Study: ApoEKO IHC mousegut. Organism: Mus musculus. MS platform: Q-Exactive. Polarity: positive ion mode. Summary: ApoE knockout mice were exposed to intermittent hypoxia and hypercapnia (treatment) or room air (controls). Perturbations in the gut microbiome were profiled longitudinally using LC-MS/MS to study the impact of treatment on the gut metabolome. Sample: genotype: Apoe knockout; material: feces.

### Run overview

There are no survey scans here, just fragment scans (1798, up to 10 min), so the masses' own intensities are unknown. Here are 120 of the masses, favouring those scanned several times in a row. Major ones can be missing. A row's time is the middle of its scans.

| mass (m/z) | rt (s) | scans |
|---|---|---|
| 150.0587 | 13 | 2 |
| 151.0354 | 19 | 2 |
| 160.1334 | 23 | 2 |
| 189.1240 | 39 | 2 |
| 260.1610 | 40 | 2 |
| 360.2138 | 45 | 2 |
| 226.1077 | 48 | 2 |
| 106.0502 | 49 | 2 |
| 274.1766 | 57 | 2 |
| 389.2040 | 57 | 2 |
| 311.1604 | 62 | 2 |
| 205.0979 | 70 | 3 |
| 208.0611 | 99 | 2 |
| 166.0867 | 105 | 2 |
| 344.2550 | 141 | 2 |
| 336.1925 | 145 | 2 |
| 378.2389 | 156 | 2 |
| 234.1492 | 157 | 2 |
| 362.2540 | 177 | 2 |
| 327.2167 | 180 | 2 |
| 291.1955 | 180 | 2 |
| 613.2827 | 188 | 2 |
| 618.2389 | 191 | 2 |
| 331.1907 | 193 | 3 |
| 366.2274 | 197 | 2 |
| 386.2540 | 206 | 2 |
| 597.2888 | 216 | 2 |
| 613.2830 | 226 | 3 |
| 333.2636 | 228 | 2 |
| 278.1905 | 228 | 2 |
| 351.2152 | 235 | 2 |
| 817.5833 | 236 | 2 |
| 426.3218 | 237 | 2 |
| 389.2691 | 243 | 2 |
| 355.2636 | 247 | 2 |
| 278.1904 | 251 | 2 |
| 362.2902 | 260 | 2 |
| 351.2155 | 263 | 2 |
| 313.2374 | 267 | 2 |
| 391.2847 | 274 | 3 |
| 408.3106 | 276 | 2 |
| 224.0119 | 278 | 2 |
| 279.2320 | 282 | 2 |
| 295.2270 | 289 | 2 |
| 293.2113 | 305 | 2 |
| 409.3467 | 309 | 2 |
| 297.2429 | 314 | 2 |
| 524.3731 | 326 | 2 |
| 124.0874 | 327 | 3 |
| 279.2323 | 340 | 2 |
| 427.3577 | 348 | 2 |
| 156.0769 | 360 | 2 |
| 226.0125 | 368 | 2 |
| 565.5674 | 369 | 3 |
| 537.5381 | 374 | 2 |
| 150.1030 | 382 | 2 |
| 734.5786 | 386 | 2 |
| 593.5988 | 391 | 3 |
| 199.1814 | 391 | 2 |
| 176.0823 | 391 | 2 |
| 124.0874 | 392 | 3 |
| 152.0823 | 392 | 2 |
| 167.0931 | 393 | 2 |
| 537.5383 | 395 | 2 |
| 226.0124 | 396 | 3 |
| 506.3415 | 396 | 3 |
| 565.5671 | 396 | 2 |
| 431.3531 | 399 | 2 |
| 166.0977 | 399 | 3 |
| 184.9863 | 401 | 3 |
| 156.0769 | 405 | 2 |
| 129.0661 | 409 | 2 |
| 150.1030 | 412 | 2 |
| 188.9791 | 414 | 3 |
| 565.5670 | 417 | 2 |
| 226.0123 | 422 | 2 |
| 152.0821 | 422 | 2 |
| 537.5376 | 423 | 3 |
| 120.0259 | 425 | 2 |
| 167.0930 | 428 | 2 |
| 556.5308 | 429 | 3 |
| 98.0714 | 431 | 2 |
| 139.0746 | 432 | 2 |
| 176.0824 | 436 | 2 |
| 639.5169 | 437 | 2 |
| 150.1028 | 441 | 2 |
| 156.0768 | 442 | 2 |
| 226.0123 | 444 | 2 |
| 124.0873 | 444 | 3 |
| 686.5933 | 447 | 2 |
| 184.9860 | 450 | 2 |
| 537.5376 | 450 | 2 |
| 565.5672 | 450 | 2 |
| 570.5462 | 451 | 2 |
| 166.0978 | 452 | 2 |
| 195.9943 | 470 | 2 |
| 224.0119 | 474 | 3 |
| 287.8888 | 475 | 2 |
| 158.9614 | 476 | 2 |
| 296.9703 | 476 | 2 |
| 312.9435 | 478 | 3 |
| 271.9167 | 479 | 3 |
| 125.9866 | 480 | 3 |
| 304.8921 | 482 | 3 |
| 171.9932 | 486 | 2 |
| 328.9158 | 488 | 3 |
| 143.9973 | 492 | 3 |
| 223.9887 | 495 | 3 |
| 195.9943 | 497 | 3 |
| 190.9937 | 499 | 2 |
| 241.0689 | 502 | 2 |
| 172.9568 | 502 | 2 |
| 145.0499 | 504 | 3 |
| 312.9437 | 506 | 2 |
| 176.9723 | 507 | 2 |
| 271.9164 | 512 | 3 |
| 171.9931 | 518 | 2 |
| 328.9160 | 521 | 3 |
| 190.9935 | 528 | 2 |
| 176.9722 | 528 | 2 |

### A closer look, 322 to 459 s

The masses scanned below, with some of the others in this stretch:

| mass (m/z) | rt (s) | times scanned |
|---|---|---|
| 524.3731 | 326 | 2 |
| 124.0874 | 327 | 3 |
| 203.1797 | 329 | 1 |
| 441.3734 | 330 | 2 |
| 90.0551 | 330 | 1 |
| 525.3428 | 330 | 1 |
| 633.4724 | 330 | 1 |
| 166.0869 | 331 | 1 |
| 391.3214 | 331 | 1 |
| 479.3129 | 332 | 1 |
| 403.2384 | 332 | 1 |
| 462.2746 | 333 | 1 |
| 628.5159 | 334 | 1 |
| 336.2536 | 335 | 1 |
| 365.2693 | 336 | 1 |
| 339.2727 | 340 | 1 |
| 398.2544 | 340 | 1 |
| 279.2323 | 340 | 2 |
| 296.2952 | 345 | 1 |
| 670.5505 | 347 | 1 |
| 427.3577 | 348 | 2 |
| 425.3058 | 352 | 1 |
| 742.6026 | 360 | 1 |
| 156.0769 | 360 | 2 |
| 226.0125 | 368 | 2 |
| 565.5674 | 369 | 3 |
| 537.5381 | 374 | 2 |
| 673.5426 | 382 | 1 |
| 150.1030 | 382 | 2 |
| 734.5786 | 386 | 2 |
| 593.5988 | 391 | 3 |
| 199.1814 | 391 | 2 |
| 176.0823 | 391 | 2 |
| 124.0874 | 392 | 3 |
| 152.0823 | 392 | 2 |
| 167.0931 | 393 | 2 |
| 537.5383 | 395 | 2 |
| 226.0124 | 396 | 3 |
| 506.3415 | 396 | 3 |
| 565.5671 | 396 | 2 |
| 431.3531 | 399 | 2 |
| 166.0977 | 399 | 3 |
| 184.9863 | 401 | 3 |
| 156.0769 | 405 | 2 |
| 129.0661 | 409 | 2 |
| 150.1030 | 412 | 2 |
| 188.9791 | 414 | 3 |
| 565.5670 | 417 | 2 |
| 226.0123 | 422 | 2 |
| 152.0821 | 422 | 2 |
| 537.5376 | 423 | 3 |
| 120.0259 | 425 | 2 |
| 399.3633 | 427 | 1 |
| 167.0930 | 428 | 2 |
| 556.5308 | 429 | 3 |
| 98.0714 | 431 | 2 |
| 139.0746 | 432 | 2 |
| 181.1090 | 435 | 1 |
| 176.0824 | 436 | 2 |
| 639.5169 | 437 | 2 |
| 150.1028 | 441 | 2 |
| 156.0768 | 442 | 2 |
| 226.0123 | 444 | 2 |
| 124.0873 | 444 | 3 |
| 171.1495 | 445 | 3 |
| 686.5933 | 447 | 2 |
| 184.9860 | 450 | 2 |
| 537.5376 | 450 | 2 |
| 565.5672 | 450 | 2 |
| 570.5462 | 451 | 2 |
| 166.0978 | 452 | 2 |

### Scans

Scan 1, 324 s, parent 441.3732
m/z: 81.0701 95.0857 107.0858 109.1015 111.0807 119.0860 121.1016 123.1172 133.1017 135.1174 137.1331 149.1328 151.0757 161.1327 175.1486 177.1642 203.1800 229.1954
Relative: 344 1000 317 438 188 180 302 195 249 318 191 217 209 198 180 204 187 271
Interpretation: C30H49O2+; most likely C30H48O2 as [M+H]+. No structure assigned.
Candidates, with the chance of each: 0.29 Soyaspongenol C, CC1(C)C=CC2(C)CCC3(C)C(=CCC4C5(C)CCC(O)C(C)(CO)C5CCC43C)C2C1 as [M+H]+ | 0.08 soyasapogenol B, CC1(C)CC(O)C2(C)CCC3(C)C(=CCC4C5(C)CCC(O)C(C)(CO)C5CCC43C)C2C1 as [M+H-H2O]+ | 0.03 CC1C(=O)CCC2C1(C)CCC1C2(C)CCC2(C)C3CC(C)(CO)CCC3(CO)CCC12C as [M+H-H2O]+ | 0.60 not listed
Fragment ions: 229.1954 C17H25+ | 203.1800 C15H23+ | 177.1642 C13H21+ | 175.1486 C13H19+ | 161.1327 C12H17+ | 151.0757 C9H11O2+ | 149.1328 C11H17+ | 137.1331 C10H17+ | 135.1174 C10H15+ | 133.1017 C10H13+ | 123.1172 C9H15+ | 121.1016 C9H13+ | 119.0860 C9H11+ | 111.0807 C7H11O+ | 109.1015 C8H13+ | 107.0858 C8H11+ | 95.0857 C7H11+ | 81.0701 C6H9+

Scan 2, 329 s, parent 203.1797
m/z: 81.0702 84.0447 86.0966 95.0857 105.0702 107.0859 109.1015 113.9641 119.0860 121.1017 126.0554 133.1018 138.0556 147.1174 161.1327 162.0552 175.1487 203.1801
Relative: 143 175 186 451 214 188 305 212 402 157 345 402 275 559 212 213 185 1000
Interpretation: Mass differences fit C2H4 to 175.1487, C3H6 to 161.1327, C4H8 to 147.1174. Small ions: 161.1327 C12H17+, 147.1174 C11H15+, 133.1018 C10H13+, 121.1017 C9H13+, 119.0860 C9H11+, 109.1015 C8H13+, 107.0859 C8H11+, 105.0702 C8H9+, 95.0857 C7H11+, 81.0702 C6H9+.

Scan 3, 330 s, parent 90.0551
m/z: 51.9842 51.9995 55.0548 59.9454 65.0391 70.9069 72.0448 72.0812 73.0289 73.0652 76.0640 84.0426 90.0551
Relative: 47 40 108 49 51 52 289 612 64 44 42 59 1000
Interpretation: C3H8NO2+; most likely C3H7NO2 as [M+H]+. No structure assigned.

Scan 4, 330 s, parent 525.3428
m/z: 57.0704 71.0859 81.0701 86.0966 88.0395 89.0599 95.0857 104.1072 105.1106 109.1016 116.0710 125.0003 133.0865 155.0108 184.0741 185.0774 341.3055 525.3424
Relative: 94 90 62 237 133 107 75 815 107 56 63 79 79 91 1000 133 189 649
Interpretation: Small ions: 133.0865 C6H13O3+, 116.0710 C5H10NO2+, 109.1016 C8H13+, 104.1072 C5H14NO+, 95.0857 C7H11+, 89.0599 C4H9O2+, 88.0395 C3H6NO2+, 86.0966 C5H12N+, 81.0701 C6H9+, 71.0859 C5H11+, 57.0704 C4H9+.

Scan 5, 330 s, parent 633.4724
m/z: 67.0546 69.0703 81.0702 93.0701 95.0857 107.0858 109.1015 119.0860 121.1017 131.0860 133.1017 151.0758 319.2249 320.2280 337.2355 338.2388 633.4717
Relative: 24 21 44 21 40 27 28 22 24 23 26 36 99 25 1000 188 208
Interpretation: Best ion formula, uncertain: C36H66NaO7+.
Fragment ions: 633.4717 C36H66NaO7+ (precursor) | 337.2355 C18H34NaO4+ | 319.2249 C18H32NaO3+ | 81.0702 C6H9+

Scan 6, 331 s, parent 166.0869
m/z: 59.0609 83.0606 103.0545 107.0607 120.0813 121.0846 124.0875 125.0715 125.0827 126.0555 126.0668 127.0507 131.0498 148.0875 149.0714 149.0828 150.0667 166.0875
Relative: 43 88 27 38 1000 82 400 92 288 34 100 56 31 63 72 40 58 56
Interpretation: [M+H]+ of C9H11NO2, probably Phenylalanine, NC(Cc1ccccc1)C(=O)O.
Candidates for C9H11NO2 [M+H]+, with the chance of each: 0.87 Phenylalanine, NC(Cc1ccccc1)C(=O)O | 0.13 not listed
Fragment ions: 166.0875 C9H12NO2+ (precursor) | 120.0813 C8H10N+ phenylalanine immonium

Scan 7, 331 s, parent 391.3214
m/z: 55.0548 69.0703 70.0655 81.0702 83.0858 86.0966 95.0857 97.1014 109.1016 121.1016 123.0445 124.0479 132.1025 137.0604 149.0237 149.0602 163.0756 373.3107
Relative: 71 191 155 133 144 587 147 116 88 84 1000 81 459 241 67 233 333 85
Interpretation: Small ions: 137.0604 C8H9O2+, 132.1025 C6H14NO2+, 123.0445 C7H7O2+, 121.1016 C9H13+, 109.1016 C8H13+, 97.1014 C7H13+, 95.0857 C7H11+, 86.0966 C5H12N+, 83.0858 C6H11+, 81.0702 C6H9+, 70.0655 C4H8N+, 69.0703 C5H9+, 55.0548 C4H7+.

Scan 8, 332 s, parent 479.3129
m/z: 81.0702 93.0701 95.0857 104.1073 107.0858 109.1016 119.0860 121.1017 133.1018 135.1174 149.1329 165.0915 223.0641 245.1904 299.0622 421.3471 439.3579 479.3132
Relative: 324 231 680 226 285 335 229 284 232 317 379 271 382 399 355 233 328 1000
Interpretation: Best ion formula, uncertain: C29H44NaO4+. This ion alone may not settle the call.
Fragment ions: 479.3132 C29H44NaO4+ (precursor) | 245.1904 C17H25O+ | 165.0915 C10H13O2+ | 149.1329 C11H17+ | 135.1174 C10H15+ | 133.1018 C10H13+ | 121.1017 C9H13+ | 119.0860 C9H11+ | 109.1016 C8H13+ | 107.0858 C8H11+ | 95.0857 C7H11+ | 93.0701 C7H9+ | 81.0702 C6H9+

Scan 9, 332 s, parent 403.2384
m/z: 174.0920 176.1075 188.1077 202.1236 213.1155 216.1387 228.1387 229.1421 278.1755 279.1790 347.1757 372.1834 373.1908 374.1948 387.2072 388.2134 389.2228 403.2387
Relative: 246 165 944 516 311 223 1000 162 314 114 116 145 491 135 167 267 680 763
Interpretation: Possibly a dimer of the ion at 202.1236. Mass differences fit C4H8 to 347.1757. Tentative formulas, best first: C26H31N2O2+, score 0.64. If C26H31N2O2+: fragment formulas: 389.2228 C25H29N2O2+, 387.2072 C25H27N2O2+, 373.1908 C24H25N2O2+, 347.1757 C22H23N2O2+, 228.1387 C15H18NO+, 216.1387 C14H18NO+, 202.1236 C13H16NO+, 188.1077 C12H14NO+, 176.1075 C11H14NO+, 174.0920 C11H12NO+.

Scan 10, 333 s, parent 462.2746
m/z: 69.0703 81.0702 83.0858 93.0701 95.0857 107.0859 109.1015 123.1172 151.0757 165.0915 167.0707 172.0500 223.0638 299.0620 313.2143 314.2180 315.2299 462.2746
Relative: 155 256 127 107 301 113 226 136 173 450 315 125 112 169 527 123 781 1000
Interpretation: Small ions: 123.1172 C9H15+, 109.1015 C8H13+, 107.0859 C8H11+, 95.0857 C7H11+, 93.0701 C7H9+, 83.0858 C6H11+, 81.0702 C6H9+, 69.0703 C5H9+.

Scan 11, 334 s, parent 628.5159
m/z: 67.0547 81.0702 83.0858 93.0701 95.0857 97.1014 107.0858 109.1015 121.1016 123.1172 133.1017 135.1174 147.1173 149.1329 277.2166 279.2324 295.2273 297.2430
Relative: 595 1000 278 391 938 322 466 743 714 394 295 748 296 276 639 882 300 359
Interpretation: C36H70NO7+; most likely C36H66O7 as [M+NH4]+. No structure assigned.
Fragment ions: 297.2430 C18H33O3+ | 295.2273 C18H31O3+ | 279.2324 C18H31O2+ | 277.2166 C18H29O2+ | 149.1329 C11H17+ | 147.1173 C11H15+ | 135.1174 C10H15+ | 133.1017 C10H13+ | 123.1172 C9H15+ | 121.1016 C9H13+ | 109.1015 C8H13+ | 107.0858 C8H11+ | 97.1014 C7H13+ | 95.0857 C7H11+ | 93.0701 C7H9+ | 83.0858 C6H11+ | 81.0702 C6H9+ | 67.0547 C5H7+

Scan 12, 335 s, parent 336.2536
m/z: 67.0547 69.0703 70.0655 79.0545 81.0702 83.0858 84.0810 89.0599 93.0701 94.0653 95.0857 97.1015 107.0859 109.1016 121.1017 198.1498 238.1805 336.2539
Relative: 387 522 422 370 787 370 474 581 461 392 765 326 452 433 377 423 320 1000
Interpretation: Ion formula C20H34NO3+; adduct and structure open.
Fragment ions: 336.2539 C20H34NO3+ (precursor) | 238.1805 C14H24NO2+ (C6H10O lost) | 198.1498 C11H20NO2+ (C9H14O lost) | 121.1017 C9H13+ | 109.1016 C8H13+ | 107.0859 C8H11+ | 97.1015 C7H13+ | 95.0857 C7H11+ | 94.0653 C6H8N+ | 93.0701 C7H9+ | 84.0810 C5H10N+ | 83.0858 C6H11+ | 81.0702 C6H9+ | 79.0545 C6H7+ | 70.0655 C4H8N+ | 69.0703 C5H9+ | 67.0547 C5H7+

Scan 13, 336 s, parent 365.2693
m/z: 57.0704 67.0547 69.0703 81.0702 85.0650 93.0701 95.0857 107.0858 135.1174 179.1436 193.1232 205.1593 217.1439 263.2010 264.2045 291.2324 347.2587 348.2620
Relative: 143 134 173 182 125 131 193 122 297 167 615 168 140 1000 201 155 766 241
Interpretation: Ion formula C22H37O4+; adduct and structure open.
Fragment ions: 347.2587 C22H35O3+ (H2O lost) | 291.2324 C19H31O2+ (C3H6O2 lost) | 263.2010 C17H27O2+ (C5H10O2 lost) | 217.1439 C11H21O4+ (C11H16 lost) | 205.1593 C14H21O+ (C8H16O3 lost) | 193.1232 C12H17O2+ (C10H20O2 lost) | 179.1436 C12H19O+ (C10H18O3 lost) | 135.1174 C10H15+ | 107.0858 C8H11+ | 95.0857 C7H11+ | 93.0701 C7H9+ | 85.0650 C5H9O+ | 81.0702 C6H9+ | 69.0703 C5H9+ | 67.0547 C5H7+ | 57.0704 C4H9+

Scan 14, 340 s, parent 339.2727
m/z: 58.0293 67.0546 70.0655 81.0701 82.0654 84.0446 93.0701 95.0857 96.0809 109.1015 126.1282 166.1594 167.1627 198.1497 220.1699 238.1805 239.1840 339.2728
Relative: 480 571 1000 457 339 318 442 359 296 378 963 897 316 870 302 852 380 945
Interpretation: Best ion formula, uncertain: C20H36NO3+. What was isolated is the M+1 isotope of that ion.

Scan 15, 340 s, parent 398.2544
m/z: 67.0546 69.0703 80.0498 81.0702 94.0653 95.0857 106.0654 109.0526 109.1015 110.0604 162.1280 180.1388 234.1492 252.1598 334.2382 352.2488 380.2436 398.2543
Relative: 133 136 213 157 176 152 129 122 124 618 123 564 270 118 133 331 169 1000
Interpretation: Ion formula C21H36NO6+; adduct and structure open.
Fragment ions: 398.2543 C21H36NO6+ (precursor) | 380.2436 C21H34NO5+ (H2O lost) | 352.2488 C20H34NO4+ (CH2O2 lost) | 334.2382 C20H32NO3+ (CH2O2 + H2O lost) | 252.1598 C14H22NO3+ (C7H14O3 lost) | 234.1492 C14H20NO2+ (C7H16O4 lost) | 180.1388 C11H18NO+ | 162.1280 C11H16N+ | 110.0604 C6H8NO+ | 109.1015 C8H13+ | 109.0526 C6H7NO+• | 106.0654 C7H8N+ | 95.0857 C7H11+ | 94.0653 C6H8N+ | 81.0702 C6H9+ | 80.0498 C5H6N+ | 69.0703 C5H9+ | 67.0546 C5H7+

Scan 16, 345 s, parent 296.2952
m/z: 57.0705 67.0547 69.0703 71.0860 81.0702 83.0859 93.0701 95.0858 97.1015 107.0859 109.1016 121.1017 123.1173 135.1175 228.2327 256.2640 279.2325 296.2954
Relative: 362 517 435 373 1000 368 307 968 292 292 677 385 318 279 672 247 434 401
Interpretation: C19H38NO+; most likely C19H37NO as [M+H]+. No structure assigned.
Fragment ions: 296.2954 C19H38NO+ (precursor) | 256.2640 C16H34NO+ (C3H4 lost) | 228.2327 C14H30NO+ (C5H8 lost) | 135.1175 C10H15+ | 123.1173 C9H15+ (C10H23NO lost) | 121.1017 C9H13+ | 109.1016 C8H13+ (C11H25NO lost) | 107.0859 C8H11+ | 97.1015 C7H13+ (C12H25NO lost) | 95.0858 C7H11+ | 93.0701 C7H9+ | 83.0859 C6H11+ | 81.0702 C6H9+ | 71.0860 C5H11+ | 69.0703 C5H9+ | 67.0547 C5H7+ | 57.0705 C4H9+

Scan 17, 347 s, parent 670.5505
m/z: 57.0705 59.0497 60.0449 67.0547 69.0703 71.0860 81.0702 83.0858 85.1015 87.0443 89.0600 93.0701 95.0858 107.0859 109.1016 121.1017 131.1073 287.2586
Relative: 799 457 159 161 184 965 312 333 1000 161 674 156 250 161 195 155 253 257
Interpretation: Small ions: 131.1073 C7H15O2+, 121.1017 C9H13+, 109.1016 C8H13+, 107.0859 C8H11+, 95.0858 C7H11+, 93.0701 C7H9+, 89.0600 C4H9O2+, 87.0443 C4H7O2+, 85.1015 C6H13+, 83.0858 C6H11+, 81.0702 C6H9+, 71.0860 C5H11+, 69.0703 C5H9+, 67.0547 C5H7+, 60.0449 C2H6NO+, 59.0497 C3H7O+, 57.0705 C4H9+.

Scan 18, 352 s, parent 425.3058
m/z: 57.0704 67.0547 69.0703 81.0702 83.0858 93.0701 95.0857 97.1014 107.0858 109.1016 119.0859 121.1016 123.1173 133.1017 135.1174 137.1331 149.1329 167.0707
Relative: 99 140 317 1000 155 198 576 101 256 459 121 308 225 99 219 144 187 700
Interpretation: Ion formula C28H41O3+; adduct and structure open. Likely class: Prenol lipids.
Fragment ions: 167.0707 C9H11O3+ | 149.1329 C11H17+ | 137.1331 C10H17+ | 135.1174 C10H15+ | 133.1017 C10H13+ | 123.1173 C9H15+ | 121.1016 C9H13+ | 119.0859 C9H11+ | 109.1016 C8H13+ | 107.0858 C8H11+ | 97.1014 C7H13+ | 95.0857 C7H11+ | 93.0701 C7H9+ | 83.0858 C6H11+ | 81.0702 C6H9+ | 69.0703 C5H9+ | 67.0547 C5H7+ | 57.0704 C4H9+

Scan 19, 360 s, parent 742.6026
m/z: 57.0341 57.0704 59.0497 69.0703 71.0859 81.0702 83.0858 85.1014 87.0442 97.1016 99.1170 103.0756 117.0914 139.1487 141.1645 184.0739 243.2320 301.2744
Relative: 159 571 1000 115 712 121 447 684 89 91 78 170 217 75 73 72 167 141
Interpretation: C39H84NO11+; most likely C39H80O11 as [M+NH4]+. No structure assigned.
Candidates for C39H80O11 [M+NH4]+, with the chance of each: 0.23 CCCCCCCCCCCCCOCC(C)OCC(C)OCC(C)OCC(C)OCC(C)OCC(C)OCCOCCOCCOCCO | 0.07 CCCCCCCCCCCCCCCOCC(C)OCC(C)OCC(C)OCC(C)OCCOCCOCCOCCOCCOCCO | 0.04 CCCCCCCCCCCCCCOCC(C)OCC(C)OCC(C)OCC(C)OCC(C)OCCOCCOCCOCCOCCO | 0.66 not listed
Fragment ions: 301.2744 C18H37O3+ | 243.2320 C15H31O2+ | 141.1645 C10H21+ | 139.1487 C10H19+ | 117.0914 C6H13O2+ | 103.0756 C5H11O2+ | 99.1170 C7H15+ | 97.1016 C7H13+ | 87.0442 C4H7O2+ | 85.1014 C6H13+ | 83.0858 C6H11+ | 81.0702 C6H9+ | 71.0859 C5H11+ | 69.0703 C5H9+ | 59.0497 C3H7O+ | 57.0704 C4H9+ | 57.0341 C3H5O+

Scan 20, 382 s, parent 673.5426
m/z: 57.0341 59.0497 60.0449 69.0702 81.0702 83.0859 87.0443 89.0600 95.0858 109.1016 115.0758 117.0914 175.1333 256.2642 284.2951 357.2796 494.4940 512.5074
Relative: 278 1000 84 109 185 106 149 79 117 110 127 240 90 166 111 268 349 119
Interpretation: Best ion formula, uncertain: C42H73O6+.
Fragment ions: 357.2796 C24H37O2+ | 175.1333 C9H19O3+ | 117.0914 C6H13O2+ | 115.0758 C6H11O2+ | 109.1016 C8H13+ | 95.0858 C7H11+ | 87.0443 C4H7O2+ | 83.0859 C6H11+ | 81.0702 C6H9+ | 69.0702 C5H9+ | 59.0497 C3H7O+ | 57.0341 C3H5O+

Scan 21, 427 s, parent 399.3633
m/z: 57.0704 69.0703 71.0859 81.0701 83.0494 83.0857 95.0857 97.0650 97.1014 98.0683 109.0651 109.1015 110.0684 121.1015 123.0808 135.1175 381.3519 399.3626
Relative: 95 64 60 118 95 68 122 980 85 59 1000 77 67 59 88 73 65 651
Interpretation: Tentatively campest-4-en-3-one, CC(C)C(C)CCC(C)C1CCC2C3CCC4=CC(=O)CCC4(C)C3CCC12C (C28H46O, [M+H]+).
Candidates for C28H46O [M+H]+, with the chance of each: 0.69 campest-4-en-3-one, CC(C)C(C)CCC(C)C1CCC2C3CCC4=CC(=O)CCC4(C)C3CCC12C | 0.03 CCC(C)CCCC(C)C1CCC2C3CCC4=CC(=O)CCC4(C)C3CCC12C | 0.28 not listed
Fragment ions: 399.3626 C28H47O+ (precursor) | 381.3519 C28H45+ (H2O lost) | 135.1175 C10H15+ | 123.0808 C8H11O+ | 121.1015 C9H13+ | 109.1015 C8H13+ | 109.0651 C7H9O+ | 97.1014 C7H13+ | 97.0650 C6H9O+ | 95.0857 C7H11+ | 83.0857 C6H11+ | 83.0494 C5H7O+ | 81.0701 C6H9+ | 71.0859 C5H11+ | 69.0703 C5H9+ | 57.0704 C4H9+

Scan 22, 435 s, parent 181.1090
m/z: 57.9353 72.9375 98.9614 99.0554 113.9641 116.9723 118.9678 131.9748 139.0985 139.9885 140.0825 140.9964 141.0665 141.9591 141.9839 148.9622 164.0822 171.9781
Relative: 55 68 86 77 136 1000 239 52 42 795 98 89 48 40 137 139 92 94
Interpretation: Best ion formula, uncertain: C8H13N4O+. This ion alone may not settle the call. Some main peaks are unassigned, so the spectrum may be mixed.

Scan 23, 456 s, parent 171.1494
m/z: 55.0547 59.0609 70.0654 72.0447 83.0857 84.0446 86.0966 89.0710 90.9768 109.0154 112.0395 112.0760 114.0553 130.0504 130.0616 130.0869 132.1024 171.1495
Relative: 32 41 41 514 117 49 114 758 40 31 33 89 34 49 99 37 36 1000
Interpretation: C9H19N2O+; most likely C9H18N2O as [M+H]+. No structure assigned.
Candidates for C9H18N2O [M+H]+, with the chance of each: 0.45 3-Cyclohexyl-1,1-dimethylurea, CN(C)C(=O)NC1CCCCC1 | 0.55 not listed
Fragment ions: 171.1495 C9H19N2O+ (precursor) | 112.0760 C6H10NO+ (C3H9N lost) | 89.0710 C3H9N2O+ (C6H10 lost) | 86.0966 C5H12N+ (C4H7NO lost) | 84.0446 C4H6NO+ (C5H13N lost) | 83.0857 C6H11+ (C3H8N2O lost) | 72.0447 C3H6NO+ (C6H13N lost) | 70.0654 C4H8N+ (C5H11NO lost) | 59.0609 C2H7N2+ (C7H12O lost) | 55.0547 C4H7+ (C5H12N2O lost)

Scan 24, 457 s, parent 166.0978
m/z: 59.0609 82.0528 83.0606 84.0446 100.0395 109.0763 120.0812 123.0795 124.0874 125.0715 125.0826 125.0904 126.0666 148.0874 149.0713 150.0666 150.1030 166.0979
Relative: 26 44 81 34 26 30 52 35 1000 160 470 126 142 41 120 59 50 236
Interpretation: C8H12N3O+; most likely C8H11N3O as [M+H]+. No structure assigned.
Candidates for C8H11N3O [M+H]+, with the chance of each: 0.09 N-(2,5-dimethylpyrimidin-4-yl)acetamide, CC(=O)Nc1nc(C)ncc1C (in silico) | 0.04 CC(=O)Nc1cnc(C)nc1C (in silico) | 0.04 CC(=O)Nc1nc(C)cnc1C (in silico) | 0.83 not listed
Fragment ions: 166.0979 C8H12N3O+ (precursor) | 150.0666 C7H8N3O+ (CH4 lost) | 149.0713 C8H9N2O+ (NH3 lost) | 148.0874 C8H10N3+ (H2O lost) | 126.0666 C5H8N3O+ (C3H4 lost) | 125.0715 C6H9N2O+ (C2H3N lost) | 124.0874 C6H10N3+ (C2H2O lost) | 83.0606 C4H7N2+ (C4H5NO lost)

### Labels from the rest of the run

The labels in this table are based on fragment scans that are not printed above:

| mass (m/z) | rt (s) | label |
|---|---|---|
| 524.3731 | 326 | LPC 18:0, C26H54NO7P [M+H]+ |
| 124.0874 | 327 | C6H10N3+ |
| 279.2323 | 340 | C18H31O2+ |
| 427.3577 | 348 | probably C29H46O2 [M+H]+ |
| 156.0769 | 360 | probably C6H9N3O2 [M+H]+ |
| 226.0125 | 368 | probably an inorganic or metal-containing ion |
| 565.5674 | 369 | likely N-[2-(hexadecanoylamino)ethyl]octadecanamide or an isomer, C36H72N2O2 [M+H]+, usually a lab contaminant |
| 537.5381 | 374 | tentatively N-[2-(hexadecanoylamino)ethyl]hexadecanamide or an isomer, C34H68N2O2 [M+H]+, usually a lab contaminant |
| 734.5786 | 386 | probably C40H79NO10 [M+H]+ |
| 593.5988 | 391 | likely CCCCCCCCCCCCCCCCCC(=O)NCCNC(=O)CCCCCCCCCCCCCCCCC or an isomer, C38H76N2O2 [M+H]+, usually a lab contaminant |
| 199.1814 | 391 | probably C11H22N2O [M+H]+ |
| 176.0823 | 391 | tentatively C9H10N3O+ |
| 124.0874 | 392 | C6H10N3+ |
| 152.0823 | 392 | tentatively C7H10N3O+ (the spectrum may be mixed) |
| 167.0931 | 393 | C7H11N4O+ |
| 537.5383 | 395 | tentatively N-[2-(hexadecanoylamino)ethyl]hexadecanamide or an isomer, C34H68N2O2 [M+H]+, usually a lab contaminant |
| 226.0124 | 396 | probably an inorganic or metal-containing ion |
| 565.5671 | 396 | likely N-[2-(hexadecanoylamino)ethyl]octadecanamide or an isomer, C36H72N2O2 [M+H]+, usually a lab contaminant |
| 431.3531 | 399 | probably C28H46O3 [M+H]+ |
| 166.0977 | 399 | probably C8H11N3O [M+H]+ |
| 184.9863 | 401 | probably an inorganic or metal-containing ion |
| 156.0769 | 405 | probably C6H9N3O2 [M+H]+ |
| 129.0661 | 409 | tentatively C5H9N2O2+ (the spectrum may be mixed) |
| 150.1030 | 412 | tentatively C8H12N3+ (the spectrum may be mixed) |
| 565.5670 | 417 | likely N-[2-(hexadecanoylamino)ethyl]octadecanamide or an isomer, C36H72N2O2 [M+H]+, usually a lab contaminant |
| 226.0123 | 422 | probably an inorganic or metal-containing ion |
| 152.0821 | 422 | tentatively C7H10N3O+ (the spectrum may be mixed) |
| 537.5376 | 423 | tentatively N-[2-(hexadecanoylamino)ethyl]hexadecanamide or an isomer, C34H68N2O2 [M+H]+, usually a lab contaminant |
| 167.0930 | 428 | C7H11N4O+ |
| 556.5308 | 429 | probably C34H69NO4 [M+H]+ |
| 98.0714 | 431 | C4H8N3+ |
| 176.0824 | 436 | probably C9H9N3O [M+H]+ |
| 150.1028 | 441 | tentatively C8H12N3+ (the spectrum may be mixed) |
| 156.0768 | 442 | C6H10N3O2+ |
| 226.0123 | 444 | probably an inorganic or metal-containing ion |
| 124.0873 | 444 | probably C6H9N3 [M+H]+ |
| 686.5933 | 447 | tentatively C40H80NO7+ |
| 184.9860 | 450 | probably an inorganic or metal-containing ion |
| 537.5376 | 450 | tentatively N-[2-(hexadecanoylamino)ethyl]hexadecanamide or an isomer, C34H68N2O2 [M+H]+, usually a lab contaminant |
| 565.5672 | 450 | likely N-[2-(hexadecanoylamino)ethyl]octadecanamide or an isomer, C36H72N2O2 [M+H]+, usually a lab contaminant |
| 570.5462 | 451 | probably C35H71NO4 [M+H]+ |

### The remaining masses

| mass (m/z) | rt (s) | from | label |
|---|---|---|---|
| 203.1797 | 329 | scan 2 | unassigned |
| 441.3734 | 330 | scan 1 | probably C30H48O2 [M+H]+ |
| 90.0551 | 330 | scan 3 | probably C3H7NO2 [M+H]+ |
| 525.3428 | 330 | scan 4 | unassigned |
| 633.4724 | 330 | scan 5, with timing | probably [M+Na]+ of the molecule that gives 628.5159 (C36H66O7) |
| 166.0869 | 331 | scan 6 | likely Phenylalanine, C9H11NO2 [M+H]+ |
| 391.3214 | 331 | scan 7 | unassigned |
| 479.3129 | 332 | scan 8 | tentatively C29H44NaO4+ |
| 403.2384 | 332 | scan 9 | unassigned |
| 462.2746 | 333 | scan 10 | unassigned |
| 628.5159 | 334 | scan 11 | probably C36H66O7 [M+NH4]+ |
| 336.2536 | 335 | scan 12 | C20H34NO3+ |
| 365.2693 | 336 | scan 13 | C22H37O4+ |
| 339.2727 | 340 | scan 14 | perhaps an isotope peak of C20H36NO3+ |
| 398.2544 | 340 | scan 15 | C21H36NO6+ |
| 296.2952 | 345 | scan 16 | probably C19H37NO [M+H]+ |
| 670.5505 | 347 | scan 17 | unassigned |
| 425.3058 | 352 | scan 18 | C28H41O3+ |
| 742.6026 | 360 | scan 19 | probably C39H80O11 [M+NH4]+ |
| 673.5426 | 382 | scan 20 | tentatively C42H73O6+ |
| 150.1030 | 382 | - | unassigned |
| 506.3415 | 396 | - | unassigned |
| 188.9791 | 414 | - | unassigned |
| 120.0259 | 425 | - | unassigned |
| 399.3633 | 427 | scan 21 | tentatively campest-4-en-3-one, C28H46O [M+H]+ |
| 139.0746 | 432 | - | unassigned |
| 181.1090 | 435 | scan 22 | tentatively C8H13N4O+ (the spectrum may be mixed) |
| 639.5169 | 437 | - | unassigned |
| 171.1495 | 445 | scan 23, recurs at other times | probably C9H18N2O [M+H]+ (perhaps background, or a peak's tail) |
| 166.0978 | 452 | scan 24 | probably C8H11N3O [M+H]+ |

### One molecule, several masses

- At 334 s, 2 masses probably come from one molecule, C36H66O7: 628.5159 [M+NH4]+ and 633.4724 [M+Na]+.